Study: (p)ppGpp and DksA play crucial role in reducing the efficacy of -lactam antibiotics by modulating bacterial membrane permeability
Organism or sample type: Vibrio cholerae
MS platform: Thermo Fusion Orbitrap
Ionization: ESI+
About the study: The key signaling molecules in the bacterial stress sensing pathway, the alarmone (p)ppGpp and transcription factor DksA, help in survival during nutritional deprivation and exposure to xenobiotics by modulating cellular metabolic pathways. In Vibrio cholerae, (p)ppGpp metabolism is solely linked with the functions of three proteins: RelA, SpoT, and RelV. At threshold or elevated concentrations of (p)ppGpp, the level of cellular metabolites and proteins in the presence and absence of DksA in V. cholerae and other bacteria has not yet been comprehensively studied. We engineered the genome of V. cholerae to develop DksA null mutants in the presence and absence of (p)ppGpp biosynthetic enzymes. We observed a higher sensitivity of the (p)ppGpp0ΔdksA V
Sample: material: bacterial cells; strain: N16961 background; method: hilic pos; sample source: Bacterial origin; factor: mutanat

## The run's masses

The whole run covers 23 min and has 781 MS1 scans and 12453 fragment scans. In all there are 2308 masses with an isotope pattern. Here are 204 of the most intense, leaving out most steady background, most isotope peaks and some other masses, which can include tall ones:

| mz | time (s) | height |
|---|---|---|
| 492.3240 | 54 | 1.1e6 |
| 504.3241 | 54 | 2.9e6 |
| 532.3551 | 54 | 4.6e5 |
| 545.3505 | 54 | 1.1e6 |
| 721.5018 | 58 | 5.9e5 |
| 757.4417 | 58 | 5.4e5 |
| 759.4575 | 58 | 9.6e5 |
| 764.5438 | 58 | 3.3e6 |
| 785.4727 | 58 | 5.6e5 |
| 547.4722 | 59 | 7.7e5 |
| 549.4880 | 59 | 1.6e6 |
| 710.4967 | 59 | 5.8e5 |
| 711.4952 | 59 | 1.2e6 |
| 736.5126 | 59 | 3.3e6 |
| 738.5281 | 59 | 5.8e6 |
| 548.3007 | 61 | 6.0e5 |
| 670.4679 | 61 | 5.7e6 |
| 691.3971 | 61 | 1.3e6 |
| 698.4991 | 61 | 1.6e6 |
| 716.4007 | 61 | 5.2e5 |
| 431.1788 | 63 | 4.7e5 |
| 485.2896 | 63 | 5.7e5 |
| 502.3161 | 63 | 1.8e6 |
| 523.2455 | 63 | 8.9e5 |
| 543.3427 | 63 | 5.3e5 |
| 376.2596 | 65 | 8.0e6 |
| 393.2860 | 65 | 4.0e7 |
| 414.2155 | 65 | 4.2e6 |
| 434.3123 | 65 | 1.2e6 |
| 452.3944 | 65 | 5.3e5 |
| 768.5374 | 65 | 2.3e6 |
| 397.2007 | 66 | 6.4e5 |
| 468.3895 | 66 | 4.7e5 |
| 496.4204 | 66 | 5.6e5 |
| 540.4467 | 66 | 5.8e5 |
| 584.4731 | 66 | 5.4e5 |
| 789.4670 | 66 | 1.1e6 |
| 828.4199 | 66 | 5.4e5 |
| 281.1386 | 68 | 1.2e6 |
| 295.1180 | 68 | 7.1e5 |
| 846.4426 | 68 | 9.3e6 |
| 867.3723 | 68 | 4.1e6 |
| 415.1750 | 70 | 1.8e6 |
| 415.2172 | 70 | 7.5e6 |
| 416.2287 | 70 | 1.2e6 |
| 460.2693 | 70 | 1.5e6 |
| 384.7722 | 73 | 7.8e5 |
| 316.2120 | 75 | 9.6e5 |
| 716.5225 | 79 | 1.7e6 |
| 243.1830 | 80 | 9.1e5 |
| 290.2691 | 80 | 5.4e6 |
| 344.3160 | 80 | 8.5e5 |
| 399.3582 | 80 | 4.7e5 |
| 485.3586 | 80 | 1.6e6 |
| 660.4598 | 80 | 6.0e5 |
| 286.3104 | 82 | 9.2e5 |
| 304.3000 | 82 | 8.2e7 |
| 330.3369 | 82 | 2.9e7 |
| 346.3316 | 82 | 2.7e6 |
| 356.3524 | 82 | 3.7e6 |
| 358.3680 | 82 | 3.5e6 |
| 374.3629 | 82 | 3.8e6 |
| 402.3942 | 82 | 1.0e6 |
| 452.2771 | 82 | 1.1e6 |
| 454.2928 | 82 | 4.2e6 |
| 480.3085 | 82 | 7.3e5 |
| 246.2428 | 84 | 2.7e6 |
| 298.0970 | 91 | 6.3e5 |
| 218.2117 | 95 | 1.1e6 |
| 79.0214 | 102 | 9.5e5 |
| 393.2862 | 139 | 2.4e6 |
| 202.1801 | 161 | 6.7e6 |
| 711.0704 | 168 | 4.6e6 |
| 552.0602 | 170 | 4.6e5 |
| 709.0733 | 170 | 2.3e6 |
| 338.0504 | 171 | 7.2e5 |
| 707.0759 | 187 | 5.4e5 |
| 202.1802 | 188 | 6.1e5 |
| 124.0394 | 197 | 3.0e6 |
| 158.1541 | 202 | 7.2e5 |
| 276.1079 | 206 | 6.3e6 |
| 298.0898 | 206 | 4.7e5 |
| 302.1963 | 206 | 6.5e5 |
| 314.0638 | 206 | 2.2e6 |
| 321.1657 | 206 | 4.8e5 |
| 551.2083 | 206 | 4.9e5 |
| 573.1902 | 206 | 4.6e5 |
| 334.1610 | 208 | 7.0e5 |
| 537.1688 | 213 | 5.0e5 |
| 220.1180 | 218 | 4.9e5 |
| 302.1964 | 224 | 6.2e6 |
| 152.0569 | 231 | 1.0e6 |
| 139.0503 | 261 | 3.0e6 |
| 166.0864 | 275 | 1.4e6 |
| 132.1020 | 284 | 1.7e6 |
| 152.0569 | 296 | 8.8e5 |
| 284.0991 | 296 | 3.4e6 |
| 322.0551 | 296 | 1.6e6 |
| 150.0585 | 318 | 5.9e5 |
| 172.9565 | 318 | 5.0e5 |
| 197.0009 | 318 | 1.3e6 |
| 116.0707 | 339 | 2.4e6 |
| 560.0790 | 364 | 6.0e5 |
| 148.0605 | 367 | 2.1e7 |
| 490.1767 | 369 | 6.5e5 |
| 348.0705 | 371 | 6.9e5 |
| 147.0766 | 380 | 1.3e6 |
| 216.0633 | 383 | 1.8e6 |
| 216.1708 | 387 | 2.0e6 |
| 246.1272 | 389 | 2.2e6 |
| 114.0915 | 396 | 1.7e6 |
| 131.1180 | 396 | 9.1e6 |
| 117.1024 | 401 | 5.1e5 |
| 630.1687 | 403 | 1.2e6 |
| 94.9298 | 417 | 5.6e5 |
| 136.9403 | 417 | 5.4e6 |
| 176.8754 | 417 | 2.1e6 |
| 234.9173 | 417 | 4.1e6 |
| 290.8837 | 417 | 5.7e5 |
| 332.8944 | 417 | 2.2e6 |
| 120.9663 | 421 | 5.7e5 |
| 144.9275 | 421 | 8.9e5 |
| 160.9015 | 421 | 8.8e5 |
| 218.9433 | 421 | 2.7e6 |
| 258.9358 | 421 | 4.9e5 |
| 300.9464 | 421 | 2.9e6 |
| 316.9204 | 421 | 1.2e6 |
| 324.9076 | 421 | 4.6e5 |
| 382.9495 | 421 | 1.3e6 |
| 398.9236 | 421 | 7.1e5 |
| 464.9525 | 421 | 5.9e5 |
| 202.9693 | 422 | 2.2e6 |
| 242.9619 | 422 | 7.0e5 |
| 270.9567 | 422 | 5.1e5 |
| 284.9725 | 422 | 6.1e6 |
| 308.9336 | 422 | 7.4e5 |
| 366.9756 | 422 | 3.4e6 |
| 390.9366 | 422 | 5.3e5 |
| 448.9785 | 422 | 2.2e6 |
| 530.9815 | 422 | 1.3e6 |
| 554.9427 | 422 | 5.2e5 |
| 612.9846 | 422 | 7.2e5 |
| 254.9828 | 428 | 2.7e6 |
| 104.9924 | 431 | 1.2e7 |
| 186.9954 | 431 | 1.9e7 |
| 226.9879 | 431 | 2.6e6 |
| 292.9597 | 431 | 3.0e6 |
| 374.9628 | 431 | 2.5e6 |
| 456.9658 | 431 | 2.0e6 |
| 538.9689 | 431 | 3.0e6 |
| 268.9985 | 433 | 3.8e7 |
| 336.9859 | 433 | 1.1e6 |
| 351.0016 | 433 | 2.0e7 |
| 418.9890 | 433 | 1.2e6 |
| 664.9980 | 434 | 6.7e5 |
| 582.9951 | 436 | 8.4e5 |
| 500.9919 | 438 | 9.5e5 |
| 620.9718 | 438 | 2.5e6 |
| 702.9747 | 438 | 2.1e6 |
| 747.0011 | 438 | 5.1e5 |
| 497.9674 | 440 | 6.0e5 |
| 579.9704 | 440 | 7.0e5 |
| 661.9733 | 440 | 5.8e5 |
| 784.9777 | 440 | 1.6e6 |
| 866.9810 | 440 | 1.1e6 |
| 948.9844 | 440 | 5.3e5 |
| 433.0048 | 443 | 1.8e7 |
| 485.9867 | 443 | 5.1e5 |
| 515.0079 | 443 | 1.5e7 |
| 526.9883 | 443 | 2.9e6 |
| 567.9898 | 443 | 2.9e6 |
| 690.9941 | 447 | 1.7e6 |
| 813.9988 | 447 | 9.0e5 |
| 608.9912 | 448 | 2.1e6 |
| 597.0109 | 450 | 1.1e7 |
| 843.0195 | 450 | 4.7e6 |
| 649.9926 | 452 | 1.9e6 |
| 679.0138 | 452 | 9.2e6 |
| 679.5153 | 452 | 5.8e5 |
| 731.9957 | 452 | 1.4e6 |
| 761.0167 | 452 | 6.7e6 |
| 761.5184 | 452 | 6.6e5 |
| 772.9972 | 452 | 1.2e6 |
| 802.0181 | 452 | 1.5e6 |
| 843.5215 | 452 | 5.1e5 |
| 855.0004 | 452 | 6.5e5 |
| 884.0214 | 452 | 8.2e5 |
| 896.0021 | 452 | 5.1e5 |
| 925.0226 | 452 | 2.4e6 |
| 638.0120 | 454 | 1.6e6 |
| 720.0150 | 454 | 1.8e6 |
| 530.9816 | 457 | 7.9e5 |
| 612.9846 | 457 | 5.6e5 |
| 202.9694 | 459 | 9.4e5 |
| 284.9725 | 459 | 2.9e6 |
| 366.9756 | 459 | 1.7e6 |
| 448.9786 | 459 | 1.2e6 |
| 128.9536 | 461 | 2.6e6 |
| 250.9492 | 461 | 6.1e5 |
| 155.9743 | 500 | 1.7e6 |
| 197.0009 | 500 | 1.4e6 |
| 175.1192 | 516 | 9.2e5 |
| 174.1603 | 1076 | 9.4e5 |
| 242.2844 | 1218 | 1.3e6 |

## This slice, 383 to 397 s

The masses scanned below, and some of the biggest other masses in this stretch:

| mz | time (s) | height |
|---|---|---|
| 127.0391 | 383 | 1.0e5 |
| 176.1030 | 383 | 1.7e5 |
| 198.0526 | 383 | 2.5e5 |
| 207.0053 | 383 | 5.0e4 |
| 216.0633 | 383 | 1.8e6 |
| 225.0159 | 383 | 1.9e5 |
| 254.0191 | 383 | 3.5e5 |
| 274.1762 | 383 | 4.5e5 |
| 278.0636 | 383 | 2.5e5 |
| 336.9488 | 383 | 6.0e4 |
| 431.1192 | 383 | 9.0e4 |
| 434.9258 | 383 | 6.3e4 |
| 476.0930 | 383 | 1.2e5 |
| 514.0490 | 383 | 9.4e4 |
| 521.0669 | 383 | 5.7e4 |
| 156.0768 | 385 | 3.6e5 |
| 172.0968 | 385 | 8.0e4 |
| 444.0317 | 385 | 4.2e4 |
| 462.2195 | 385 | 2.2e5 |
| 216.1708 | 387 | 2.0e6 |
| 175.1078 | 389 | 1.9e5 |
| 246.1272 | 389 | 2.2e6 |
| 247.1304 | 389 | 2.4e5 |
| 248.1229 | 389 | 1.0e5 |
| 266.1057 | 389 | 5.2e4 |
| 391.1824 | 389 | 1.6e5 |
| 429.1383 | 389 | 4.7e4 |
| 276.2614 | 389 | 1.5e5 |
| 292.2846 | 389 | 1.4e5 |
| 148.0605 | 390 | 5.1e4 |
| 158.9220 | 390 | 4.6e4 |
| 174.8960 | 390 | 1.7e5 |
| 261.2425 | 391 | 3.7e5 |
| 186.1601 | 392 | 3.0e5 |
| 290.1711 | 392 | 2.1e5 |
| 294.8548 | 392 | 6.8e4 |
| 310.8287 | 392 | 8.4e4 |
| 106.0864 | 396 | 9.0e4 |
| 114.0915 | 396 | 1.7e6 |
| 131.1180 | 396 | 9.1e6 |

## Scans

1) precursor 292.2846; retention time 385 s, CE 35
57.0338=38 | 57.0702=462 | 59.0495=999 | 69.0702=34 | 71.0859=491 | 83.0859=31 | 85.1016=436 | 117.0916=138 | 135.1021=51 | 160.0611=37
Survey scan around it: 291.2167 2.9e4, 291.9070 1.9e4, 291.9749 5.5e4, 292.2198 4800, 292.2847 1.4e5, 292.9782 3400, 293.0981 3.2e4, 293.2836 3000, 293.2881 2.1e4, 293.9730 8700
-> Likely formula C16H34O3 ([M+NH4]+, ion C16H38NO3+). Estimated probability 0.95.
Assigned peaks:
  135.1021 = C6H15O3+ (C10H23N lost)
  117.0916 = C6H13O2+
  85.1016 = C6H13+
  71.0859 = C5H11+
  59.0495 = C3H7O+
  57.0702 = C4H9+

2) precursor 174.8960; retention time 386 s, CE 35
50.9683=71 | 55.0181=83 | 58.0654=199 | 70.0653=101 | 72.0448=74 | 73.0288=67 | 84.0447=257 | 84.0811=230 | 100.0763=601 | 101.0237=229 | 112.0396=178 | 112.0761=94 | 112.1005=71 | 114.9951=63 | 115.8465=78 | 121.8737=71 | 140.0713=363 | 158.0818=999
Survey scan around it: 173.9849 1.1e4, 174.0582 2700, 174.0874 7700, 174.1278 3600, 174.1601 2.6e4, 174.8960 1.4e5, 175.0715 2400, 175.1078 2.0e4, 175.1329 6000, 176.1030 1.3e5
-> Not annotated.

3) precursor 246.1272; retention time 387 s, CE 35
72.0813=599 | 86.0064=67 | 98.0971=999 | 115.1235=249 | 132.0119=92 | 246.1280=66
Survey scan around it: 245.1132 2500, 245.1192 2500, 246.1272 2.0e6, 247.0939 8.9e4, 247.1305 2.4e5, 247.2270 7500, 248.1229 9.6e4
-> Tentative composition C10H20N3O2S+. Estimated probability 0.68.
Assigned peaks:
  246.1280 = C10H20N3O2S+ precursor
  132.0119 = C4H6NO2S+ (C6H14N2 lost)
  115.1235 = C6H15N2+ (C4H5NO2S lost)
  98.0971 = C6H12N+ (C4H8N2O2S lost)
  86.0064 = C3H4NS+ (C7H16N2O2 lost)
  72.0813 = C4H10N+ (C6H10N2O2S lost)

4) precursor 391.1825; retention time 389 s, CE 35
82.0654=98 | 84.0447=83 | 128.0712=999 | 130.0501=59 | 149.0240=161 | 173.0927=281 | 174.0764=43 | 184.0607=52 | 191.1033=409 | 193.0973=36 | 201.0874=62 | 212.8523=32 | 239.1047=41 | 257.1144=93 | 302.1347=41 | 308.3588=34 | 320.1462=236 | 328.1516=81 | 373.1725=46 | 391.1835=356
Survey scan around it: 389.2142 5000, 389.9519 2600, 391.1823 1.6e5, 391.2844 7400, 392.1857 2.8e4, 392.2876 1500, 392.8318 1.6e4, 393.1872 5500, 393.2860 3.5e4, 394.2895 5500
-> Tentatively alanyl-gamma-glutamyl-meso-diaminopimelic acid, CC(N)C(=O)NC(CCC(=O)NC(CCCC(N)C(=O)O)C(=O)O)C(=O)O or a related isomer (C15H26N4O8, [M+H]+). Estimated probability 0.63. Class: Carboxylic acids and derivatives.
Assigned peaks:
  391.1835 = C15H27N4O8+ precursor
  373.1725 = C15H25N4O7+ (H2O lost)
  328.1516 = C14H22N3O6+ (CH5NO2 lost)
  320.1462 = C12H22N3O7+ (C3H5NO lost)
  257.1144 = C11H17N2O5+ (C4H10N2O3 lost)
  239.1047 = C11H15N2O4+ (C4H12N2O4 lost)
  201.0874 = C8H13N2O4+ (C7H14N2O4 lost)
  191.1033 = C7H15N2O4+
  184.0607 = C8H10NO4+
  174.0764 = C7H12NO4+
  173.0927 = C7H13N2O3+
  149.0240 = C8H5O3+
  130.0501 = C5H8NO3+
  128.0712 = C6H10NO2+
  84.0447 = C4H6NO+
  82.0654 = C5H8N+

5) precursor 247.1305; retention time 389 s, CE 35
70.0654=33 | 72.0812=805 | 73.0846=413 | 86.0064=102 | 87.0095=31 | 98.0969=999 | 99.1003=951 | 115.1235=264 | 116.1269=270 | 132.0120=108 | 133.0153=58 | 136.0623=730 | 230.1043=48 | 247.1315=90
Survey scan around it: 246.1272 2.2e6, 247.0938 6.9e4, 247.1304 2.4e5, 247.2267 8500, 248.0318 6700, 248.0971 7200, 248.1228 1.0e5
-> Not annotated.

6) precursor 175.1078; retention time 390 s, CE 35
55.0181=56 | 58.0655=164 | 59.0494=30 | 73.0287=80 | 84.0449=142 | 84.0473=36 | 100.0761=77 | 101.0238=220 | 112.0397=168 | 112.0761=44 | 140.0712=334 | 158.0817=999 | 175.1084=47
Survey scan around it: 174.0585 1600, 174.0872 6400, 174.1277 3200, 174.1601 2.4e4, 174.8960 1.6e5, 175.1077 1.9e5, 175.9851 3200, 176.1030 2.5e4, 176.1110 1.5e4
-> Likely formula C7H14N2O3 ([M+H]+, ion C7H15N2O3+). Estimated probability 0.99.
Assigned peaks:
  175.1084 = C7H15N2O3+ precursor
  158.0817 = C7H12NO3+ (NH3 lost)
  140.0712 = C7H10NO2+ (H2O + NH3 lost)
  112.0761 = C6H10NO+ (CH5NO2 lost)
  112.0397 = C5H6NO2+
  101.0238 = C4H5O3+ (C3H10N2 lost)
  100.0761 = C5H10NO+ (C2H5NO2 lost)
  84.0449 = C4H6NO+ (C3H9NO2 lost)
  73.0287 = C3H5O2+ (C4H10N2O lost)
  58.0655 = C3H8N+ (C4H7NO3 lost)
  55.0181 = C3H3O+ (C4H12N2O2 lost)

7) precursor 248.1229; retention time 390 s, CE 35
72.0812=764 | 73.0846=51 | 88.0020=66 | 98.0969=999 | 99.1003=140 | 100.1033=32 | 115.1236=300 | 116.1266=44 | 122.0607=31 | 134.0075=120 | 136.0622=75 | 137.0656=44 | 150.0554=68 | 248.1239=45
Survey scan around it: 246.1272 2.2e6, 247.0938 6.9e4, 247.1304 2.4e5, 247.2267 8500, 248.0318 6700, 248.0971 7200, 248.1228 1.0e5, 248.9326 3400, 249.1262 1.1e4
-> No confident match or formula.

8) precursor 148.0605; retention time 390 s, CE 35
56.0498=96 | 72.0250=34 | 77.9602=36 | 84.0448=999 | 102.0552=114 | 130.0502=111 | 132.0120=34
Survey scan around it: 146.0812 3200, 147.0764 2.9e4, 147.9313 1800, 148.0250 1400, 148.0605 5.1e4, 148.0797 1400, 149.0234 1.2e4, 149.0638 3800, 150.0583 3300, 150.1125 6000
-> glutamic acid, NC(CCC(=O)O)C(=O)O; C5H9NO4, [M+H]+. No standard was run. Estimated probability 0.92. Class: Carboxylic acids and derivatives.
Ranked candidates for C5H9NO4 [M+H]+:
  glutamic acid, NC(CCC(=O)O)C(=O)O: 92%
  not listed: 8%
Assigned peaks:
  130.0502 = C5H8NO3+ (H2O lost)
  102.0552 = C4H8NO2+ (CH2O2 lost)
  84.0448 = C4H6NO+ (CH2O2 + H2O lost)
  56.0498 = C3H6N+ (C2H4O4 lost)

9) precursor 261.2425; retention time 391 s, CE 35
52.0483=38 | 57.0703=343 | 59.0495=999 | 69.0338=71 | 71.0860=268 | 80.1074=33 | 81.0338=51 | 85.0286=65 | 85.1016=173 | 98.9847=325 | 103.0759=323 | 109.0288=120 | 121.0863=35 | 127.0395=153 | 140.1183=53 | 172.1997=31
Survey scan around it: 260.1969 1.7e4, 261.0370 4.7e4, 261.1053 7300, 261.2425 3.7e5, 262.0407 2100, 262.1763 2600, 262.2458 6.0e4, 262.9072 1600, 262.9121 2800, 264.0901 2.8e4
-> Tentatively 1-[2-(2-methoxyethoxy)ethoxy]decane, CCCCCCCCCCOCCOCCOC or a related isomer (C15H32O3, [M+H]+). Estimated probability 0.63.
Assigned peaks:
  103.0759 = C5H11O2+ (C10H22O lost)
  85.1016 = C6H13+ (C9H20O3 lost)
  71.0860 = C5H11+ (C10H22O3 lost)
  69.0338 = C4H5O+
  59.0495 = C3H7O+
  57.0703 = C4H9+

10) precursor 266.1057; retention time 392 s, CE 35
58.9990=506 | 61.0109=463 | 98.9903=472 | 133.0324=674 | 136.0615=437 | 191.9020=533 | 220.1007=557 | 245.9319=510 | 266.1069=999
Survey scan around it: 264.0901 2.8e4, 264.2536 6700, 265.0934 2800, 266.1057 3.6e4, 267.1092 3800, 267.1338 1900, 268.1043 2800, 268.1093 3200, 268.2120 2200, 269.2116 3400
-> Likely formula C10H19NO5S ([M+H]+, ion C10H20NO5S+). Estimated probability 0.90. Class: Carboxylic acids and derivatives. A better scan would help confirm this.
Assigned peaks:
  266.1069 = C10H20NO5S+ precursor
  220.1007 = C9H18NO3S+ (CH2O2 lost)
  136.0615 = C4H10NO4+ (C6H10OS lost)
  133.0324 = C5H9O2S+ (C5H11NO3 lost)
  98.9903 = C4H3OS+
  61.0109 = C2H5S+

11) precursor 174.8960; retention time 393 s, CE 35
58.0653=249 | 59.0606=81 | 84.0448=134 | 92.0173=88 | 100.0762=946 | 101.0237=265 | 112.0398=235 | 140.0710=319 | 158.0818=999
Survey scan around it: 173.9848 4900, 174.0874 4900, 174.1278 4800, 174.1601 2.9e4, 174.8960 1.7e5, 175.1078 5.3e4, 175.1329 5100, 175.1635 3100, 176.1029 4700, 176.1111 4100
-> Not annotated.

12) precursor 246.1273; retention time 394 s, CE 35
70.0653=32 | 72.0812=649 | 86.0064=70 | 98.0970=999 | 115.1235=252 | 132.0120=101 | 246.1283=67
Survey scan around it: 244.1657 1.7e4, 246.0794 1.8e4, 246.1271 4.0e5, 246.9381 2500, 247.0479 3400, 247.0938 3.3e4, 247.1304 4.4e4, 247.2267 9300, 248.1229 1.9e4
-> Tentative composition C10H20N3O2S+. Estimated probability 0.68.
Assigned peaks:
  246.1283 = C10H20N3O2S+ precursor
  132.0120 = C4H6NO2S+ (C6H14N2 lost)
  115.1235 = C6H15N2+ (C4H5NO2S lost)
  98.0970 = C6H12N+ (C4H8N2O2S lost)
  86.0064 = C3H4NS+ (C7H16N2O2 lost)
  72.0812 = C4H10N+ (C6H10N2O2S lost)

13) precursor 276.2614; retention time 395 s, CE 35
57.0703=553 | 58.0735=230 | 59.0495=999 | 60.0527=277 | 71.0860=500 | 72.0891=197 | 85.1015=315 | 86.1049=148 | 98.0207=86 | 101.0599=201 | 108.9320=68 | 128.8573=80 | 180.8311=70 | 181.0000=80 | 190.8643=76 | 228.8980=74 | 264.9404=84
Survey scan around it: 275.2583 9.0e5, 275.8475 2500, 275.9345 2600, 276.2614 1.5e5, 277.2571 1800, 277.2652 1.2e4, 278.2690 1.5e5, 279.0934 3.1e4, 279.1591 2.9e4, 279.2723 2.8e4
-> Likely formula C16H34O3 ([M+H]+, ion C16H35O3+). What was isolated is the M+1 isotope of that ion. Estimated probability 0.91.

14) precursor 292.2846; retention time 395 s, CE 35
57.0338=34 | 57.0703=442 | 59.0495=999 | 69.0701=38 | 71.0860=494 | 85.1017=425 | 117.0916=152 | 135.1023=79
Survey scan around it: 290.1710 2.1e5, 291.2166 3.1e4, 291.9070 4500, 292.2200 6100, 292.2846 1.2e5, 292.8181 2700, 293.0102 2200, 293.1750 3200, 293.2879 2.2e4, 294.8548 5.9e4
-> Likely formula C16H34O3 ([M+NH4]+, ion C16H38NO3+). Estimated probability 0.95.
Assigned peaks:
  135.1023 = C6H15O3+ (C10H23N lost)
  117.0916 = C6H13O2+
  85.1017 = C6H13+
  71.0860 = C5H11+
  59.0495 = C3H7O+
  57.0703 = C4H9+

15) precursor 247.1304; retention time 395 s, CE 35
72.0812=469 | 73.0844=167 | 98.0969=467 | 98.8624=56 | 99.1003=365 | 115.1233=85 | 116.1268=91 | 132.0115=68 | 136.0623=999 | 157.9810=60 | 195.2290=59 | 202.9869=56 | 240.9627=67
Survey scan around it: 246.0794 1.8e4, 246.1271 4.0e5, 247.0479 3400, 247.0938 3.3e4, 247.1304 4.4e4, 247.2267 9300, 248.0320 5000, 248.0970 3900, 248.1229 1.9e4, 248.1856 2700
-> No confident match or formula. The spectrum may be mixed.

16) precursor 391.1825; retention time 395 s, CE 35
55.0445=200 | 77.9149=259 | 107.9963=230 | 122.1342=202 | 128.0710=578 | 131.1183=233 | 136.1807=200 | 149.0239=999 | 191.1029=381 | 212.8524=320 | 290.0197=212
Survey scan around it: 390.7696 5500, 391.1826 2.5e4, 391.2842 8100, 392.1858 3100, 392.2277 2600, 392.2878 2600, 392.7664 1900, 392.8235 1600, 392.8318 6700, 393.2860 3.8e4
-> Tentative composition C15H27N4O8+. Estimated probability 0.74.
Ranked candidates for C15H26N4O8 [M+H]+:
  alanyl-gamma-glutamyl-meso-diaminopimelic acid, CC(N)C(=O)NC(CCC(=O)NC(CCCC(N)C(=O)O)C(=O)O)C(=O)O: 43%
  CC(N)C(=O)NC(CCC(=O)O)C(=O)NC(CCCC(N)C(=O)O)C(=O)O: 6%
  not listed: 51%
Assigned peaks:
  191.1029 = C7H15N2O4+
  149.0239 = C8H5O3+
  131.1183 = C6H15N2O+
  128.0710 = C6H10NO2+
  107.9963 = C4N2O2+•

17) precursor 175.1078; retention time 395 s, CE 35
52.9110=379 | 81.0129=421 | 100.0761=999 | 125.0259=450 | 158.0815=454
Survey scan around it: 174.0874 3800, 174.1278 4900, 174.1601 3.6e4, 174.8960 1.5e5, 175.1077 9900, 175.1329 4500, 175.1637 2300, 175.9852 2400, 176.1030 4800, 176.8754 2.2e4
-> Likely formula C7H14N2O3 ([M+H]+, ion C7H15N2O3+). Estimated probability 0.90. Class: Carboxylic acids and derivatives.
Ranked candidates for C7H14N2O3 [M+H]+:
  Theanine, CCNC(=O)CCC(N)C(=O)O: 5%
  2-Amino-3-morpholinopropanoic acid, NC(CN1CCOCC1)C(=O)O: 4%
  2-(5-aminopentanoylamino)acetic acid, NCCCCC(=O)NCC(=O)O (in silico): 3%
  not listed: 88%
Assigned peaks:
  158.0815 = C7H12NO3+ (NH3 lost)
  100.0761 = C5H10NO+ (C2H5NO2 lost)

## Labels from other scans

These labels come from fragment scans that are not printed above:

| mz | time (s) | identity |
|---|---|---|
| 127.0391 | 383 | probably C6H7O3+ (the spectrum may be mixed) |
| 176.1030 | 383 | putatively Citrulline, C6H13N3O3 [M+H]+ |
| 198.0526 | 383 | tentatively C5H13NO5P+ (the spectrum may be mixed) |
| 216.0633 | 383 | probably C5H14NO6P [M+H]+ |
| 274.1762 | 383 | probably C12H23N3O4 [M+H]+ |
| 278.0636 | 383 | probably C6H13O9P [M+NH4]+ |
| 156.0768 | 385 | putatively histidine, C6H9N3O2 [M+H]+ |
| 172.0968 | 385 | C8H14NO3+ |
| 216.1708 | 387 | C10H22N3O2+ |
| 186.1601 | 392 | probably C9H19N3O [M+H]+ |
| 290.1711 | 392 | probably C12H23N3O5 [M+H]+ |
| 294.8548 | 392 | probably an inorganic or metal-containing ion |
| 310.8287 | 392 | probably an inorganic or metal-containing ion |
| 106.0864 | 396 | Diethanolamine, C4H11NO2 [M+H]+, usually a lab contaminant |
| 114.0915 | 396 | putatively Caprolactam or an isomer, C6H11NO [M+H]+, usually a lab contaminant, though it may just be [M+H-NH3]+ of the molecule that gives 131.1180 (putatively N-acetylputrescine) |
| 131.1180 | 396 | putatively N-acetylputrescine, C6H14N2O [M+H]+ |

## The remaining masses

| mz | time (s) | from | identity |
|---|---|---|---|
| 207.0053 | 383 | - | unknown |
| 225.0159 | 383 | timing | probably [M+H-2H2O]+ of the molecule that gives 278.0636 (C6H13O9P) |
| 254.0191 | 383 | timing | probably [M+K]+ of the molecule that gives 216.0633 (C5H14NO6P) |
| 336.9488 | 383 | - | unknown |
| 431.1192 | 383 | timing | probably [2M+H]+ of the molecule that gives 216.0633 (C5H14NO6P) |
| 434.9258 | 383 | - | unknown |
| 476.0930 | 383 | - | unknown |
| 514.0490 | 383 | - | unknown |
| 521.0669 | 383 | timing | probably [2M+H]+ of the molecule that gives 278.0636 (C6H13O9P) |
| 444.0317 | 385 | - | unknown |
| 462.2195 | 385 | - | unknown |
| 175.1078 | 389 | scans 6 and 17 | probably C7H14N2O3 [M+H]+ |
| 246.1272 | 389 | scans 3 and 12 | tentatively C10H20N3O2S+ |
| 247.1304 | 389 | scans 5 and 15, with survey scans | probably an isotope peak of 246.1272 |
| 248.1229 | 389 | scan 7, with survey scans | probably an isotope peak of 246.1272 |
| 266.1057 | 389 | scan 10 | probably C10H19NO5S [M+H]+ |
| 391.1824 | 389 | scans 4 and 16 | tentatively alanyl-gamma-glutamyl-meso-diaminopimelic acid or an isomer, C15H26N4O8 [M+H]+ |
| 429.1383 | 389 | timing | probably [M+K]+ of the molecule that gives 391.1824 (C15H26N4O8) |
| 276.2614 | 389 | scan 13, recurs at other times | perhaps an isotope peak of C16H35O3+ (perhaps background, or a peak's tail) |
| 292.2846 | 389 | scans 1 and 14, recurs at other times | probably C16H34O3 [M+NH4]+ (perhaps background, or a peak's tail) |
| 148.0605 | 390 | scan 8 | glutamic acid, C5H9NO4 [M+H]+ |
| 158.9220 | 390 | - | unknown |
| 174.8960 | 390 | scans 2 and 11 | unknown |
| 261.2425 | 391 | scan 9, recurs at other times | tentatively 1-[2-(2-methoxyethoxy)ethoxy]decane or an isomer, C15H32O3 [M+H]+, usually a lab contaminant (perhaps background, or a peak's tail) |

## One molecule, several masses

- At 383 s, 3 masses probably come from one molecule, C5H14NO6P: 216.0633 [M+H]+, 254.0191 [M+K]+ and 431.1192 [2M+H]+.
- At 383 s, 3 masses probably come from one molecule, C6H13O9P: 278.0636 [M+NH4]+, 225.0159 [M+H-2H2O]+ and 521.0669 [2M+H]+.
- At 389 s, 2 masses probably come from one molecule, tentatively alanyl-gamma-glutamyl-meso-diaminopimelic acid or an isomer (C15H26N4O8): 391.1824 [M+H]+ and 429.1383 [M+K]+.